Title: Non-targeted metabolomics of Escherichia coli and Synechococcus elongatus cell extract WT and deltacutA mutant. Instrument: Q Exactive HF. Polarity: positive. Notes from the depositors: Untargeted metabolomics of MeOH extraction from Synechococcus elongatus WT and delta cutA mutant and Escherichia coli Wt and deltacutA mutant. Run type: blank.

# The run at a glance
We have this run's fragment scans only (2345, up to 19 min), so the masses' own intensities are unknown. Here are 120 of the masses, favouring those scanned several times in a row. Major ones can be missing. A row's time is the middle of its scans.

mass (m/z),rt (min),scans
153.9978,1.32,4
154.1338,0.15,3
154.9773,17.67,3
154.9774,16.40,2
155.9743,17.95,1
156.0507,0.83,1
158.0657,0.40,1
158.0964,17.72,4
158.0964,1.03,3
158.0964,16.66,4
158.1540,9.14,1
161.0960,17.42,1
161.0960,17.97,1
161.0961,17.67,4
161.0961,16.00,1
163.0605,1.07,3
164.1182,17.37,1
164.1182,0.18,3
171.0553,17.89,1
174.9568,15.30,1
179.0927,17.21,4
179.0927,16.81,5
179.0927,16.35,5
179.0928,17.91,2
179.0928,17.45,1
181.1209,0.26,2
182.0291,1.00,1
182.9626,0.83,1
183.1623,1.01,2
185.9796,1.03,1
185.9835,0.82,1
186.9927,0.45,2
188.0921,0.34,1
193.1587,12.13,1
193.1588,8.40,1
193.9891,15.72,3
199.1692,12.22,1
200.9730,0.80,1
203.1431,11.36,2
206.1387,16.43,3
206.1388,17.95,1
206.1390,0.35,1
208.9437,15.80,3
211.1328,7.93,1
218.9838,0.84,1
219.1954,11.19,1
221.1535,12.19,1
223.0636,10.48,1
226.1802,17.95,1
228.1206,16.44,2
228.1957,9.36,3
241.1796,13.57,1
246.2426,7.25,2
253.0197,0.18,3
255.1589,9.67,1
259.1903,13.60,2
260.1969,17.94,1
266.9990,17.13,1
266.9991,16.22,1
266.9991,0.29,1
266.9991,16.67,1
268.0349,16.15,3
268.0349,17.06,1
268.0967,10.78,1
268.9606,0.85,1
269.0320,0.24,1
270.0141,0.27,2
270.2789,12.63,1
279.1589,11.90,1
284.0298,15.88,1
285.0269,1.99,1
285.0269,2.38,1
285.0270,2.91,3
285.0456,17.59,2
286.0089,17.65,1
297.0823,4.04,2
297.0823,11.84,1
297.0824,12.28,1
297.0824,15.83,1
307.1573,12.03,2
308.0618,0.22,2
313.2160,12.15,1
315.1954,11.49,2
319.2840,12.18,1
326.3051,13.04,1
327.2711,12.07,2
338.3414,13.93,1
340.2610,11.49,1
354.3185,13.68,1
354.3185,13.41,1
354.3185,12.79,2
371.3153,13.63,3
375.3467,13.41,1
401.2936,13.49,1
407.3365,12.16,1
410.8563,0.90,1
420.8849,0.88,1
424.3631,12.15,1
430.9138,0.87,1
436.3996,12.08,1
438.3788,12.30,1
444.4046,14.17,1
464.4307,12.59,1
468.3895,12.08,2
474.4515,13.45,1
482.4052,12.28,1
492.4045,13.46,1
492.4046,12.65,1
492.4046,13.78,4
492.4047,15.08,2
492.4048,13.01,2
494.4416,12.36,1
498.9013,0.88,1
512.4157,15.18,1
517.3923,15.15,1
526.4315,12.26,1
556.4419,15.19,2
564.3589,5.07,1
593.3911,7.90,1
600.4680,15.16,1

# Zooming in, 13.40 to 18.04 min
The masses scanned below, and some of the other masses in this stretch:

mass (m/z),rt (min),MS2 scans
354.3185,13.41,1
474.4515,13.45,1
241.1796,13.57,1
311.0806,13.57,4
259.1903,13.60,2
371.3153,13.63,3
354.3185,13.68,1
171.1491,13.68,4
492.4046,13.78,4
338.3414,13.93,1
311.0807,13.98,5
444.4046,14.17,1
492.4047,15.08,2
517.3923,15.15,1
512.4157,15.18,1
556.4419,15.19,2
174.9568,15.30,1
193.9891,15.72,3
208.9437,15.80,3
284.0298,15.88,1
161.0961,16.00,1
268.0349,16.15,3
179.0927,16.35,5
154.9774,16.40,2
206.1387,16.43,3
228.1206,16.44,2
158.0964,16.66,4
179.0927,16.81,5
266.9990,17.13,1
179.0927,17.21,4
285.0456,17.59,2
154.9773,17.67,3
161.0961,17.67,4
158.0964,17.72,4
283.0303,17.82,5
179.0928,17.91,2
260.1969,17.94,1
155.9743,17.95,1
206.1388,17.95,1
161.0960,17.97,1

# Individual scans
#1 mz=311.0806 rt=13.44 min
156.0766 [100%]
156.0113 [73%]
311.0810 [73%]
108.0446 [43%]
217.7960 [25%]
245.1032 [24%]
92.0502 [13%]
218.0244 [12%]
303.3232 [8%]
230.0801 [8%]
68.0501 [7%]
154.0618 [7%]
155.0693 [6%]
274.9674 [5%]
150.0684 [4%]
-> [M+H]+ of Sulfadimethoxine (C12H14N4O4S); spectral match. COc1cc(NS(=O)(=O)c2ccc(N)cc2)nc(OC)n1. Class: Benzenoids > Benzene and substituted derivatives.
Fragment ions:
- 92.0502 C6H6N+ (*c1ccc(N)cc1)
- 108.0446 C6H6NO+
- 154.0618 C6H8N3O2+ (*Nc1cc(OC)nc(OC)n1)
- 156.0113 C6H6NO2S+ (*S(=O)(=O)c1ccc(N)cc1)
- 156.0766 C6H10N3O2+ (*Nc1cc(OC)nc(OC)n1)
- 245.1032 C12H13N4O2+ loss of H2O2S
- 311.0810 precursor

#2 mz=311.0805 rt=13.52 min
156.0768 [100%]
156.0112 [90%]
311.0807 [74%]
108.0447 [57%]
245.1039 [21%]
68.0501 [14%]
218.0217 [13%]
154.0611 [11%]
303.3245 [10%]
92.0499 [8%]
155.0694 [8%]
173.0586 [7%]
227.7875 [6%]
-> C12H14N4O4S, seen as [M+H]+. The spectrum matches Sulfadimethoxine, COc1cc(NS(=O)(=O)c2ccc(N)cc2)nc(OC)n1 (MSI level 2). The spectrum does not separate it from Sulfadoxine (COc1ncnc(NS(=O)(=O)c2ccc(N)cc2)c1OC). Belongs to Benzenoids / Benzene and substituted derivatives.
Fragment ions:
- 92.0499 C6H6N+
- 108.0447 C6H6NO+
- 154.0611 C6H8N3O2+ loss of C6H7NO2S
- 156.0112 C6H6NO2S+ loss of C6H9N3O2
- 156.0768 C6H10N3O2+ loss of C6H5NO2S
- 245.1039 C12H13N4O2+ loss of H2O2S
- 311.0807 precursor

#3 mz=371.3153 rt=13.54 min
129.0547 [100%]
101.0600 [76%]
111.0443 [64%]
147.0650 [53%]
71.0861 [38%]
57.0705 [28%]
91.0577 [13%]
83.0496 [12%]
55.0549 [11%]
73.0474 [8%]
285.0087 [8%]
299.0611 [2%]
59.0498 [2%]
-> Di(2-ethylhexyl) adipate, C22H42O4, [M+H]+, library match (level 2). SMILES CCCCC(CC)COC(=O)CCCCC(=O)OCC(CC)CCCC. Belongs to Lipids and lipid-like molecules / Fatty Acyls.
Fragment ions:
- 55.0549 C4H7+
- 57.0705 C4H9+ (*CCCC)
- 71.0861 C5H11+
- 83.0496 C5H7O+
- 101.0600 C5H9O2+
- 111.0443 C6H7O2+
- 129.0547 C6H9O3+
- 147.0650 C6H11O4+

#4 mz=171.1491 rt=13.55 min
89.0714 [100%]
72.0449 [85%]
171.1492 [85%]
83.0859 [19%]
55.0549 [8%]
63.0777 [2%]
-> Likely formula C9H18N2O ([M+H]+, ion C9H19N2O+). Confidence 0.91.
Fragment ions:
- 55.0549 C4H7+ loss of C5H12N2O
- 72.0449 C3H6NO+ loss of C6H13N
- 83.0859 C6H11+ loss of C3H8N2O
- 89.0714 C3H9N2O+ loss of C6H10
- 171.1492 precursor
Chance of each structure for C9H18N2O [M+H]+:
- 3-Cyclohexyl-1,1-dimethylurea, CN(C)C(=O)NC1CCCCC1 0.28
- other 0.72

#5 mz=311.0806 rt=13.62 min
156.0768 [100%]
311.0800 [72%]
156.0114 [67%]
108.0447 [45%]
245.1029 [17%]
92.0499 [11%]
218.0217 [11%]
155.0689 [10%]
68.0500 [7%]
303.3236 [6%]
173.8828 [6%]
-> [M+H]+, C12H14N4O4S, COc1cc(NS(=O)(=O)c2ccc(N)cc2)nc(OC)n1, Sulfadimethoxine [level 2] Alternative with the same formula: Sulfadoxine (COc1ncnc(NS(=O)(=O)c2ccc(N)cc2)c1OC). Compound class: Benzenoids / Benzene and substituted derivatives.
Fragment ions:
- 92.0499 C6H6N+
- 108.0447 C6H6NO+
- 155.0689 C6H9N3O2+•
- 156.0114 C6H6NO2S+ loss of C6H9N3O2
- 156.0768 C6H10N3O2+ loss of C6H5NO2S
- 245.1029 C12H13N4O2+ loss of H2O2S
- 311.0800 precursor

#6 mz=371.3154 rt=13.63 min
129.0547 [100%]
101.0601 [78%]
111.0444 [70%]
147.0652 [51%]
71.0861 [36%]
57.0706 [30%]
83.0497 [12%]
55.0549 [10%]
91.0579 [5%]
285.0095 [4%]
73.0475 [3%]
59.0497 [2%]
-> [M+H]+, C22H42O4, C(CCC)C(CC)COC(=O)CCCCC(=O)OCC(CC)CCCC, Di(2-ethylhexyl) adipate [level 2]. Class: Lipids and lipid-like molecules > Fatty Acyls.
Fragment ions:
- 55.0549 C4H7+
- 57.0706 C4H9+ (*CCCC)
- 71.0861 C5H11+
- 83.0497 C5H7O+
- 101.0601 C5H9O2+
- 111.0444 C6H7O2+
- 129.0547 C6H9O3+
- 147.0652 C6H11O4+

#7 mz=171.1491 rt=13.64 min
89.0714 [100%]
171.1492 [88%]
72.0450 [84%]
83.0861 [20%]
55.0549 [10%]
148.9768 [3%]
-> Likely formula C9H18N2O ([M+H]+, ion C9H19N2O+). Confidence 0.91.
Fragment ions:
- 55.0549 C4H7+ loss of C5H12N2O
- 72.0450 C3H6NO+ loss of C6H13N
- 83.0861 C6H11+ loss of C3H8N2O
- 89.0714 C3H9N2O+ loss of C6H10
- 171.1492 precursor
Chance of each structure for C9H18N2O [M+H]+:
- 3-Cyclohexyl-1,1-dimethylurea, CN(C)C(=O)NC1CCCCC1 0.28
- other 0.72

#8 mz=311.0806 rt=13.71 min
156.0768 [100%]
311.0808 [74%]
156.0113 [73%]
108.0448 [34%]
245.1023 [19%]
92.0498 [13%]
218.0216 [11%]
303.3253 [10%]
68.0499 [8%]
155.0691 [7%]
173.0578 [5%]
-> Level 2: Sulfadimethoxine | C12H14N4O4S | [M+H]+ | COc1cc(NS(=O)(=O)c2ccc(N)cc2)nc(OC)n1. Compound class: Benzenoids > Benzene and substituted derivatives.
Fragment ions:
- 92.0498 C6H6N+ (*c1ccc(N)cc1)
- 108.0448 C6H6NO+
- 156.0113 C6H6NO2S+ (*S(=O)(=O)c1ccc(N)cc1)
- 156.0768 C6H10N3O2+ (*Nc1cc(OC)nc(OC)n1)
- 311.0808 precursor

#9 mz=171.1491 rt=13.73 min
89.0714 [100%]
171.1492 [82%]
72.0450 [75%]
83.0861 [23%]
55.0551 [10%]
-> Likely formula C9H18N2O ([M+H]+, ion C9H19N2O+). Confidence 0.90.
Fragment ions:
- 55.0551 C4H7+ loss of C5H12N2O
- 72.0450 C3H6NO+ loss of C6H13N
- 83.0861 C6H11+ loss of C3H8N2O
- 89.0714 C3H9N2O+ loss of C6H10
- 171.1492 precursor
Chance of each structure for C9H18N2O [M+H]+:
- 3-Cyclohexyl-1,1-dimethylurea, CN(C)C(=O)NC1CCCCC1 0.28
- other 0.72

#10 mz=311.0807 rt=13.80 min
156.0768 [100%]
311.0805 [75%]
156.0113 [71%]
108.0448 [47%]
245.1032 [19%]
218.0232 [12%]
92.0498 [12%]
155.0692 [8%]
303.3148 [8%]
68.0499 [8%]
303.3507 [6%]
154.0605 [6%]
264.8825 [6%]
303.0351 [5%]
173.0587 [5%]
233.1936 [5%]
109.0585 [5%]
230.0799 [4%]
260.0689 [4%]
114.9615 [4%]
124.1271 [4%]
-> [M+H]+, C12H14N4O4S, COc1cc(NS(=O)(=O)c2ccc(N)cc2)nc(OC)n1, Sulfadimethoxine [level 2] The isomer Sulfadoxine (COc1ncnc(NS(=O)(=O)c2ccc(N)cc2)c1OC) fits about as well. (Benzenoids / Benzene and substituted derivatives).
Fragment ions:
- 92.0498 C6H6N+
- 108.0448 C6H6NO+
- 154.0605 C6H8N3O2+ loss of C6H7NO2S
- 156.0113 C6H6NO2S+ loss of C6H9N3O2
- 156.0768 C6H10N3O2+ loss of C6H5NO2S
- 218.0232 C6H8N3O4S+ loss of C6H7N
- 245.1032 C12H13N4O2+ loss of H2O2S
- 311.0805 precursor

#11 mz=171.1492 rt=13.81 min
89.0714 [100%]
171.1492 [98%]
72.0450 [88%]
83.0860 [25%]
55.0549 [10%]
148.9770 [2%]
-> Likely formula C9H18N2O ([M+H]+, ion C9H19N2O+). Confidence 0.91.
Fragment ions:
- 55.0549 C4H7+ loss of C5H12N2O
- 72.0450 C3H6NO+ loss of C6H13N
- 83.0860 C6H11+ loss of C3H8N2O
- 89.0714 C3H9N2O+ loss of C6H10
- 171.1492 precursor
Chance of each structure for C9H18N2O [M+H]+:
- 3-Cyclohexyl-1,1-dimethylurea, CN(C)C(=O)NC1CCCCC1 0.28
- other 0.72

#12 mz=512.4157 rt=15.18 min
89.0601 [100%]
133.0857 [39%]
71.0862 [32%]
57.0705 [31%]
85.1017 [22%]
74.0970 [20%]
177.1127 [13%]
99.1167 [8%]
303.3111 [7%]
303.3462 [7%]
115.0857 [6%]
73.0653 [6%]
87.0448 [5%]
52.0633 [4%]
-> Tentatively Dodecylheptaglycol, CCCCCCCCCCCCOCCOCCOCCOCCOCCOCCOCCO or a related isomer (C26H54O8, [M+NH4]+). Confidence 0.52. Class: Organooxygen compounds.
Fragment ions:
- 57.0705 C4H9+
- 71.0862 C5H11+
- 73.0653 C4H9O+
- 85.1017 C6H13+
- 87.0448 C4H7O2+
- 89.0601 C4H9O2+
- 99.1167 C7H15+
- 133.0857 C6H13O3+
- 177.1127 C8H17O4+
Chance of each structure for C26H54O8 [M+NH4]+:
- Dodecylheptaglycol, CCCCCCCCCCCCOCCOCCOCCOCCOCCOCCOCCO 0.32
- other 0.68

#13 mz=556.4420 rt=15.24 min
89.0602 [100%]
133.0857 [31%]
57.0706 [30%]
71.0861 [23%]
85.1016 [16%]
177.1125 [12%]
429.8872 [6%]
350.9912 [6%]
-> Tentatively Octaethylene glycol monododecyl ether, CCCCCCCCCCCCOCCOCCOCCOCCOCCOCCOCCOCCO or a related isomer (C28H58O9, [M+NH4]+). Confidence 0.53. Class: Organooxygen compounds.
Fragment ions:
- 57.0706 C4H9+
- 71.0861 C5H11+
- 85.1016 C6H13+
- 89.0602 C4H9O2+
- 133.0857 C6H13O3+
- 177.1125 C8H17O4+
Chance of each structure for C28H58O9 [M+NH4]+:
- Octaethylene glycol monododecyl ether, CCCCCCCCCCCCOCCOCCOCCOCCOCCOCCOCCOCCO 0.43
- other 0.57

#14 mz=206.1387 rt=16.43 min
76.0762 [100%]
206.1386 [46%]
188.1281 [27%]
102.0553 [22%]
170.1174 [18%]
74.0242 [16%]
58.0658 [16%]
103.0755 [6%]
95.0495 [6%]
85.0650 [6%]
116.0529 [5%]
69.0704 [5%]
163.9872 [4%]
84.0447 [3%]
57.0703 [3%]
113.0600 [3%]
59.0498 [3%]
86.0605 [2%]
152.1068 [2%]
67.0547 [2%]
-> [M+H]+, C9H19NO4, CC(C)(CO)C(O)C(=O)NCCCO, Dexpanthenol [level 2]. Belongs to Fatty Acyls.
Fragment ions:
- 57.0703 C4H9+ loss of C5H11NO4
- 58.0658 C3H8N+ loss of C6H12O4
- 59.0498 C3H7O+ loss of C6H13NO3
- 67.0547 C5H7+
- 69.0704 C5H9+ loss of C4H11NO4
- 74.0242 C2H4NO2+ loss of C7H16O2
- 76.0762 C3H10NO+ loss of C6H10O3
- 84.0447 C4H6NO+
- 85.0650 C5H9O+ loss of C4H11NO3
- 86.0605 C4H8NO+ loss of C5H12O3
- 95.0495 C6H7O+
- 102.0553 C4H8NO2+ (*C(=O)NCCCO)
- 103.0755 C5H11O2+ (*C(O)C(C)(C)CO)
- 113.0600 C6H9O2+
- 152.1068 C9H14NO+ loss of 3 H2O
- 170.1174 C9H16NO2+ loss of 2 H2O
- 188.1281 C9H18NO3+ loss of H2O
- 206.1386 precursor

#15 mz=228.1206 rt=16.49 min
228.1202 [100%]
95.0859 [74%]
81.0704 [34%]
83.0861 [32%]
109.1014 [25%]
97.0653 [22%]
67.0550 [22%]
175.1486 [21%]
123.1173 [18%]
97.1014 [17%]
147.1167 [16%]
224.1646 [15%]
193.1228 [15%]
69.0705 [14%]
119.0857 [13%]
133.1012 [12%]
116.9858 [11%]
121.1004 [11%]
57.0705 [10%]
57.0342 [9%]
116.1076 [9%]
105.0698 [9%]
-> Elutes with scan 14, and the two masses fit one molecule, C9H19NO4, as [M+H]+ there and [M+Na]+ here. Likely Dexpanthenol, CC(C)(CO)C(O)C(=O)NCCCO (C9H19NO4, [M+Na]+). Confidence 0.82. Class: Fatty Acyls. This ion alone may not settle the call.
Fragment ions:
- 57.0342 C3H5O+ loss of C6H14NNaO3
- 57.0705 C4H9+ loss of C5H10NNaO4
- 67.0550 C5H7+
- 69.0705 C5H9+ loss of C4H10NNaO4
- 81.0704 C6H9+
- 83.0861 C6H11+ loss of C3H8NNaO4
- 95.0859 C7H11+
- 97.0653 C6H9O+
- 97.1014 C7H13+ loss of C2H6NNaO4
- 105.0698 C8H9+
- 109.1014 C8H13+
- 116.1076 C6H14NO+ loss of C3H5NaO3
- 119.0857 C9H11+
- 121.1004 C9H13+
- 123.1173 C9H15+
- 228.1202 precursor

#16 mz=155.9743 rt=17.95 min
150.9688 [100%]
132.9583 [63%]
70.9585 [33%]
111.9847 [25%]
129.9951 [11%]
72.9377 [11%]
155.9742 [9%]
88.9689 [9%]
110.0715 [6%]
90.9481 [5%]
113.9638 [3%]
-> Reads as inorganic or metal-containing ion. Confidence 0.80.

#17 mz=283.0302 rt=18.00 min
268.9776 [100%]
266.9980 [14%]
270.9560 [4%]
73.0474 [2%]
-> Reads as inorganic or metal-containing ion. Confidence 0.80.

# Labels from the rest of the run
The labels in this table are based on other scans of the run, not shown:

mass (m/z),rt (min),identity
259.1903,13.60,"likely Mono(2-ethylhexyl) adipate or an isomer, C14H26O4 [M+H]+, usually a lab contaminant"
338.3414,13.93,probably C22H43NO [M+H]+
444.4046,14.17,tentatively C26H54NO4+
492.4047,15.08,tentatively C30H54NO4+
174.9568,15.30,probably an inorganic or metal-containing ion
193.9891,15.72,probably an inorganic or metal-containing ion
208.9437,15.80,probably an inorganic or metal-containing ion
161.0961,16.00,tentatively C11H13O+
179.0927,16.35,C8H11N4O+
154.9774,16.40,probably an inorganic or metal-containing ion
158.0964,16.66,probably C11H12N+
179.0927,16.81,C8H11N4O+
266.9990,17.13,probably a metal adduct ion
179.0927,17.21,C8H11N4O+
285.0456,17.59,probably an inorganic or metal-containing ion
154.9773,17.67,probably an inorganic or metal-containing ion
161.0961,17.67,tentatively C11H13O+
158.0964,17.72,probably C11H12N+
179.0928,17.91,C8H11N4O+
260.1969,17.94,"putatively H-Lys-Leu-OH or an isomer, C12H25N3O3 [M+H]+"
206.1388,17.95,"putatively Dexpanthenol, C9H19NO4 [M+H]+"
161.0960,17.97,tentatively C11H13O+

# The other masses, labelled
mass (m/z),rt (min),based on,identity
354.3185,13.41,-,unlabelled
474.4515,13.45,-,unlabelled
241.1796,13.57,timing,"probably [M+H-H2O]+ of the molecule that gives 259.1903 (likely Mono(2-ethylhexyl) adipate or an isomer), usually a lab contaminant"
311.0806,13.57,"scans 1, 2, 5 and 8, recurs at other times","putatively Sulfadimethoxine, C12H14N4O4S [M+H]+, often an added standard (perhaps background, or a peak's tail)"
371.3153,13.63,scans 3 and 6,"putatively Di(2-ethylhexyl) adipate, C22H42O4 [M+H]+, usually a lab contaminant"
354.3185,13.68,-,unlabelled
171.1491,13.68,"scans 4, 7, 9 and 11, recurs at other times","probably C9H18N2O [M+H]+ (perhaps background, or a peak's tail)"
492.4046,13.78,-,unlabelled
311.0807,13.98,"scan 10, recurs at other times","putatively Sulfadimethoxine or an isomer, C12H14N4O4S [M+H]+, often an added standard (perhaps background, or a peak's tail)"
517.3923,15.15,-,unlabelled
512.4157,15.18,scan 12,"tentatively Dodecylheptaglycol or an isomer, C26H54O8 [M+NH4]+, usually a lab contaminant"
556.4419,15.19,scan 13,"tentatively Octaethylene glycol monododecyl ether or an isomer, C28H58O9 [M+NH4]+, usually a lab contaminant"
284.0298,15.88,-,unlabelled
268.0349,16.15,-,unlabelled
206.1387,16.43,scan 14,"putatively Dexpanthenol, C9H19NO4 [M+H]+"
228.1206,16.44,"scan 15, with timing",probably [M+Na]+ of the molecule that gives 206.1387 (putatively Dexpanthenol)
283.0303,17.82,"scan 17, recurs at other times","probably an inorganic or metal-containing ion (perhaps background, or a peak's tail)"
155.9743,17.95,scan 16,probably an inorganic or metal-containing ion

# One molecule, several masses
- At 13.60 min, 2 masses probably come from one molecule, likely Mono(2-ethylhexyl) adipate or an isomer (C14H26O4), usually a lab contaminant: 259.1903 [M+H]+ and 241.1796 [M+H-H2O]+.
- At 16.43 min, 2 masses probably come from one molecule, putatively Dexpanthenol (C9H19NO4): 206.1387 [M+H]+ and 228.1206 [M+Na]+.